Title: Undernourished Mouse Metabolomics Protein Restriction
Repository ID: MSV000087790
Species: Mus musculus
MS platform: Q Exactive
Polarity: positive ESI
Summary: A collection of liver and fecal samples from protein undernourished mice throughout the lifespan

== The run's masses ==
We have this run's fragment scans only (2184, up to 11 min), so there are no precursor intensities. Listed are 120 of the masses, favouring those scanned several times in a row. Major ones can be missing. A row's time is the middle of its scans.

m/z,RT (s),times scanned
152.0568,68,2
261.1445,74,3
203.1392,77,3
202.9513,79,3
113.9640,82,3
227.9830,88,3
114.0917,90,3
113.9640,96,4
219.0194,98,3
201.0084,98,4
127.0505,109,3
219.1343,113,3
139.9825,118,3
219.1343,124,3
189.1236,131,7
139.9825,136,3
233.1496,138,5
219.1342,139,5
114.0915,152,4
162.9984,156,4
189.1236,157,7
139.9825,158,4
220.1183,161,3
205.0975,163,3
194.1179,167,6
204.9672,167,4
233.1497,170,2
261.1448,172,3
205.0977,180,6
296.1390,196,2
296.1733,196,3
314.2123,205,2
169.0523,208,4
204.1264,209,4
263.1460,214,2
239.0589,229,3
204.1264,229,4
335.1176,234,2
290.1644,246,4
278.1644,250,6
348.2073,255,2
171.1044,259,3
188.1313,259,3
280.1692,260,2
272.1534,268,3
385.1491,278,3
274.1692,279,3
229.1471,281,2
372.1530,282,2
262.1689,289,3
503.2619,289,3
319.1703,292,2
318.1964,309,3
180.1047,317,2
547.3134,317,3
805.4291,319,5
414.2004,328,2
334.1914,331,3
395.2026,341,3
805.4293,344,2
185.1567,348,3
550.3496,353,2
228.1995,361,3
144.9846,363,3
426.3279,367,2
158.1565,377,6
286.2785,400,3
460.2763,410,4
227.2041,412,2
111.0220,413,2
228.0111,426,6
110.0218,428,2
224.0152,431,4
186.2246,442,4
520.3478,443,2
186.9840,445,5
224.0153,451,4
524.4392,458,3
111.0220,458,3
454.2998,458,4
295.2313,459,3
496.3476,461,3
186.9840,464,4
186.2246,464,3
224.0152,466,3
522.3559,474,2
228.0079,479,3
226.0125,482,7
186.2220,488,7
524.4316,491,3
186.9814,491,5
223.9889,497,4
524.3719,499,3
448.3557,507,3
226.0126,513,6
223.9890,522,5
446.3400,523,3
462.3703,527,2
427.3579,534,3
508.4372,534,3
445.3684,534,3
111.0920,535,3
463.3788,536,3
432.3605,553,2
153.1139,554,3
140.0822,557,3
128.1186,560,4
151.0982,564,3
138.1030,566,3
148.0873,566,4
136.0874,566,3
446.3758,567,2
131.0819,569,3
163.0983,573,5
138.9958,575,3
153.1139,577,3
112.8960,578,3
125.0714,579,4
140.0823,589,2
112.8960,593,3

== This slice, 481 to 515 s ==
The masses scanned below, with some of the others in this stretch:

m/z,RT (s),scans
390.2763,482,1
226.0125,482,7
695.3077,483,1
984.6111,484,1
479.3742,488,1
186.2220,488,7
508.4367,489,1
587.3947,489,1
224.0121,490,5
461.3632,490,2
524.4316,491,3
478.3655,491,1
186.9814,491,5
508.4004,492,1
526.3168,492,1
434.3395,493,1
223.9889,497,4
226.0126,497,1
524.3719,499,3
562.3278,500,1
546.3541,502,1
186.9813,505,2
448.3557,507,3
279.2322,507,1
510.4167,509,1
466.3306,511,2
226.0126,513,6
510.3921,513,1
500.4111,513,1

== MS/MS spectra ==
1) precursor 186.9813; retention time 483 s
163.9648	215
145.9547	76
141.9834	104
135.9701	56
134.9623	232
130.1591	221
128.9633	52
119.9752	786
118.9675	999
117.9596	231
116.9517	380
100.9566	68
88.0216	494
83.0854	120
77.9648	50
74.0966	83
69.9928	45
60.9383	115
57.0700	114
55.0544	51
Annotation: Likely inorganic or metal-containing ion. (p = 0.80)

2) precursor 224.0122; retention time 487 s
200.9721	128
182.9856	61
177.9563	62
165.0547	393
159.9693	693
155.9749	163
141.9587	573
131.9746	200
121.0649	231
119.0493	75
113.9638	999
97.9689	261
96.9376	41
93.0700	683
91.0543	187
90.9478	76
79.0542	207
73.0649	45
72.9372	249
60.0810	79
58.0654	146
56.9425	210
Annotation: Likely inorganic or metal-containing ion. (p = 0.80)

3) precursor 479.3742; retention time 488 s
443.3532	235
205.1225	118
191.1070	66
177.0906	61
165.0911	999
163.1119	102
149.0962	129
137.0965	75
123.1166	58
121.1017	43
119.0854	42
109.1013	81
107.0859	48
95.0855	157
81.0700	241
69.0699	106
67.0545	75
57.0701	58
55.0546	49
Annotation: [M+H]+ of C29H50O5; a weak lead is Cc1c(C)c2c(c(C)c1O)CCC(C)(CCCC(C)CCCC(C)(O)CCC(O)C(C)(C)O)O2 or something close to it. (p = 0.51). Class: Prenol lipids.
Fragment ions:
- 55.0546 C4H7+
- 57.0701 C4H9+
- 67.0545 C5H7+
- 69.0699 C5H9+
- 81.0700 C6H9+
- 95.0855 C7H11+
- 107.0859 C8H11+
- 109.1013 C8H13+
- 119.0854 C9H11+
- 121.1017 C9H13+
- 123.1166 C9H15+
- 137.0965 C9H13O+
- 149.0962 C10H13O+
- 163.1119 C11H15O+
- 165.0911 C10H13O2+
- 177.0906 C11H13O2+
- 191.1070 C12H15O2+
- 205.1225 C13H17O2+
- 443.3532 C29H47O3+ (2 H2O lost)
Chance of each structure for C29H50O5 [M+H]+:
- Cc1c(C)c2c(c(C)c1O)CCC(C)(CCCC(C)CCCC(C)(O)CCC(O)C(C)(C)O)O2 (12%)
- CCC(O)C(O)CCC(C)(O)CCCC(C)CCCC1(C)CCc2c(C)c(O)c(C)c(C)c2O1 (6%)
- Cc1c(C)c2c(c(C)c1O)CCC(C)(CCCC(CO)CCCC(CO)CCCC(C)CO)O2 (4%)
- not listed (78%)

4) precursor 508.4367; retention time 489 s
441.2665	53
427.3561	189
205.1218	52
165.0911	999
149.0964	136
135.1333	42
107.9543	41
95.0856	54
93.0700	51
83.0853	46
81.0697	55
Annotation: Ion C31H58NO4+, likely [M+NH4]+ of C31H54O4; structure open. (p = 0.87). Class: Prenol lipids.
Fragment ions:
- 81.0697 C6H9+
- 83.0853 C6H11+
- 93.0700 C7H9+
- 95.0856 C7H11+
- 149.0964 C10H13O+
- 165.0911 C10H13O2+
- 205.1218 C13H17O2+
- 427.3561 C29H47O2+

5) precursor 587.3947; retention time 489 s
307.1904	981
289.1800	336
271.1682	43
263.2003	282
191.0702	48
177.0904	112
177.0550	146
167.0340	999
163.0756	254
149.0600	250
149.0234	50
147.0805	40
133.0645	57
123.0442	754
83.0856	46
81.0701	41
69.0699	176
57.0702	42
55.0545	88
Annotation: [M+H]+ of C35H54O7; a weak lead is Integracin B, CCCC(O)CCCCCCCc1cc(O)cc(O)c1C(=O)OC(CCC)CCCCCCCc1cc(O)cc(O)c1 or something close to it. (p = 0.60). Class: Benzene and substituted derivatives.
Fragment ions:
- 55.0545 C4H7+
- 57.0702 C4H9+
- 69.0699 C5H9+
- 81.0701 C6H9+
- 83.0856 C6H11+
- 123.0442 C7H7O2+
- 133.0645 C9H9O+
- 147.0805 C10H11O+
- 149.0234 C8H5O3+
- 149.0600 C9H9O2+
- 163.0756 C10H11O2+
- 167.0340 C8H7O4+
- 177.0550 C10H9O3+
- 177.0904 C11H13O2+
- 191.0702 C11H11O3+
- 263.2003 C17H27O2+
- 271.1682 C18H23O2+
- 289.1800 C18H25O3+
- 307.1904 C18H27O4+

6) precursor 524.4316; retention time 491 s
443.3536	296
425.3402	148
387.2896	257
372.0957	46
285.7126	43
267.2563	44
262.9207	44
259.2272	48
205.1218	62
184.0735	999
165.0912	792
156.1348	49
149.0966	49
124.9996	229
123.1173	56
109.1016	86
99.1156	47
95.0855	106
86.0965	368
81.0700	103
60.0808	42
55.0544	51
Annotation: Fragments with one fitting formula: 123.1173 C9H15+, 109.1016 C8H13+, 95.0855 C7H11+, 86.0965 C5H12N+, 81.0700 C6H9+, 55.0544 C4H7+. Formula: undetermined. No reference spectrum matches.

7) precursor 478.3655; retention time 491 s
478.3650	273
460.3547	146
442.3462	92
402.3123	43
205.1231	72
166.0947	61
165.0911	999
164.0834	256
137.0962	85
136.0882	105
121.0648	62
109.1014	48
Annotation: Ion formula probably C25H53NO5P+. This ion alone may not settle the call. (p = 0.52).
Fragment ions:
- 109.1014 C8H13+
- 121.0648 C8H9O+
- 137.0962 C9H13O+
- 165.0911 C10H13O2+
- 205.1231 C13H17O2+
- 402.3123 C22H45NO3P+ (C3H8O2 lost)
- 442.3462 C25H49NO3P+ (2 H2O lost)
- 460.3547 C25H51NO4P+ (H2O lost)
- 478.3650 C25H53NO5P+ precursor

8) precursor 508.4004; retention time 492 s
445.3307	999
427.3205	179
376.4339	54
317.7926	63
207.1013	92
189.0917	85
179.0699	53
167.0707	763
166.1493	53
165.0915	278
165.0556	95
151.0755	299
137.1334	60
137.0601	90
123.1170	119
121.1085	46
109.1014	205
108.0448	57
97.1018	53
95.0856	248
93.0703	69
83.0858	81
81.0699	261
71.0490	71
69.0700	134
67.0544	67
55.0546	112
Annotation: Ion C30H54NO5+, likely [M+NH4]+ of C30H50O5; structure open. A better scan would help confirm this. (p = 0.77).
Fragment ions:
- 55.0546 C4H7+
- 67.0544 C5H7+
- 69.0700 C5H9+
- 71.0490 C4H7O+
- 81.0699 C6H9+
- 83.0858 C6H11+
- 93.0703 C7H9+
- 95.0856 C7H11+
- 97.1018 C7H13+
- 109.1014 C8H13+
- 123.1170 C9H15+
- 137.0601 C8H9O2+
- 137.1334 C10H17+
- 151.0755 C9H11O2+
- 165.0556 C9H9O3+
- 165.0915 C10H13O2+
- 167.0707 C9H11O3+
- 179.0699 C10H11O3+
- 189.0917 C12H13O2+
- 207.1013 C12H15O3+
- 427.3205 C28H43O3+
- 445.3307 C28H45O4+

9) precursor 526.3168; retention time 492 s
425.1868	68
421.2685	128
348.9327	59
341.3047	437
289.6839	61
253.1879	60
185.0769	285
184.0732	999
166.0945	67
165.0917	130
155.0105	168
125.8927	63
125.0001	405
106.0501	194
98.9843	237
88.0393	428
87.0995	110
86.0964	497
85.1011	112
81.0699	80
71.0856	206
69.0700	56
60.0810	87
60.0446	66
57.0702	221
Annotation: Tentatively the lipid LPS 18:0 (C24H48NO9P, [M+H]+). (p = 0.54).
Fragment ions:
- 57.0702 C4H9+
- 60.0446 C2H6NO+
- 60.0810 C3H10N+
- 69.0700 C5H9+
- 71.0856 C5H11+
- 81.0699 C6H9+
- 85.1011 C6H13+
- 86.0964 C5H12N+
- 88.0393 C3H6NO2+
- 98.9843 H4O4P+
- 106.0501 C3H8NO3+
- 125.0001 C2H6O4P+
- 155.0105 C3H8O5P+
- 165.0917 C10H13O2+
- 184.0732 C5H15NO4P+
- 341.3047 C21H41O3+

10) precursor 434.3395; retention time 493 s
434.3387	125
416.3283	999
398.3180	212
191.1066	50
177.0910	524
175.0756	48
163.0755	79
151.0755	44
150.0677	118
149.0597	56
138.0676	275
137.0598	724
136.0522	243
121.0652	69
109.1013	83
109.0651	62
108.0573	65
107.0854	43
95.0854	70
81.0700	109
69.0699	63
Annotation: Losses from the precursor: H2O to 416.3283, 2 H2O to 398.3180. Ranked ion formulas (unconfirmed): C25H44N3O3+ 0.82. If right, neutral C25H43N3O3, [M+H]+. If C25H44N3O3+: fragments: 416.3283 C25H42N3O2+, 398.3180 C25H40N3O+, 191.1066 C12H15O2+, 177.0910 C11H13O2+, 175.0756 C11H11O2+, 163.0755 C10H11O2+, 151.0755 C9H11O2+, 149.0597 C9H9O2+, 137.0598 C8H9O2+, 121.0652 C8H9O+, 109.1013 C8H13+, 109.0651 C7H9O+, 107.0854 C8H11+, 95.0854 C7H11+, 81.0700 C6H9+, 69.0699 C5H9+. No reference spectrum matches.

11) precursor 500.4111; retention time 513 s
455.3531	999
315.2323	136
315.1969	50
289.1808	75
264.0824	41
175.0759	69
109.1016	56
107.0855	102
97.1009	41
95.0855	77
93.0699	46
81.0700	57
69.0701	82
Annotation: The ion is best explained as C32H54NO3+.
Fragment ions:
- 69.0701 C5H9+
- 81.0700 C6H9+
- 93.0699 C7H9+
- 95.0855 C7H11+
- 97.1009 C7H13+
- 107.0855 C8H11+
- 109.1016 C8H13+
- 175.0759 C11H11O2+
- 289.1808 C18H25O3+
- 315.1969 C20H27O3+
- 315.2323 C21H31O2+
- 455.3531 C30H47O3+ (C2H7N lost)

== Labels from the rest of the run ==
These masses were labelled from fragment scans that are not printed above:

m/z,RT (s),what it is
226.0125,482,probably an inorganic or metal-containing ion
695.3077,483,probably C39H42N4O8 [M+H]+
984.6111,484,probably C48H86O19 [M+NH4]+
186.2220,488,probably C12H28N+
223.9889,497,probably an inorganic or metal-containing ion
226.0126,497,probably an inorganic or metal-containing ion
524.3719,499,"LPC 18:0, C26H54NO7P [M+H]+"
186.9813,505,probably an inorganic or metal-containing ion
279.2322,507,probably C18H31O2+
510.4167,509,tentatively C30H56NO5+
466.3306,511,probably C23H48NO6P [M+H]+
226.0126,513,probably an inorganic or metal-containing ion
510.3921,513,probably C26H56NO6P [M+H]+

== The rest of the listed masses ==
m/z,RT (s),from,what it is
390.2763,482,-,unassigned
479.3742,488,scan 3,"tentatively Cc1c(C)c2c(c(C)c1O)CCC(C)(CCCC(C)CCCC(C)(O)CCC(O)C(C)(C)O)O2 or an isomer, C29H50O5 [M+H]+"
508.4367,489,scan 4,probably C31H54O4 [M+NH4]+
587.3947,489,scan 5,"tentatively Integracin B or an isomer, C35H54O7 [M+H]+"
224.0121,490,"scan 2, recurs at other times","probably an inorganic or metal-containing ion (perhaps background, or a peak's tail)"
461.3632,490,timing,probably [M+H-H2O]+ of the molecule that gives 479.3742 (C29H50O5)
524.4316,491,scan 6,unassigned
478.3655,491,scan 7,tentatively C25H53NO5P+
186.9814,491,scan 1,probably an inorganic or metal-containing ion
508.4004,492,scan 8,probably C30H50O5 [M+NH4]+
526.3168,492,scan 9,"tentatively LPS 18:0, C24H48NO9P [M+H]+"
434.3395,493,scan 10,unassigned
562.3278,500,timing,probably [M+K]+ of the molecule that gives 524.3719 (LPC 18:0)
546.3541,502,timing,probably [M+Na]+ of the molecule that gives 524.3719 (LPC 18:0)
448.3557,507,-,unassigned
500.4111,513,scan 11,C32H54NO3+

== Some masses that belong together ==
- At 488 s, 2 masses probably come from one molecule, tentatively Cc1c(C)c2c(c(C)c1O)CCC(C)(CCCC(C)CCCC(C)(O)CCC(O)C(C)(C)O)O2 or an isomer (C29H50O5): 479.3742 [M+H]+ and 461.3632 [M+H-H2O]+.
- At 499 s, 3 masses probably come from one molecule, LPC 18:0 (C26H54NO7P): 524.3719 [M+H]+, 546.3541 [M+Na]+ and 562.3278 [M+K]+.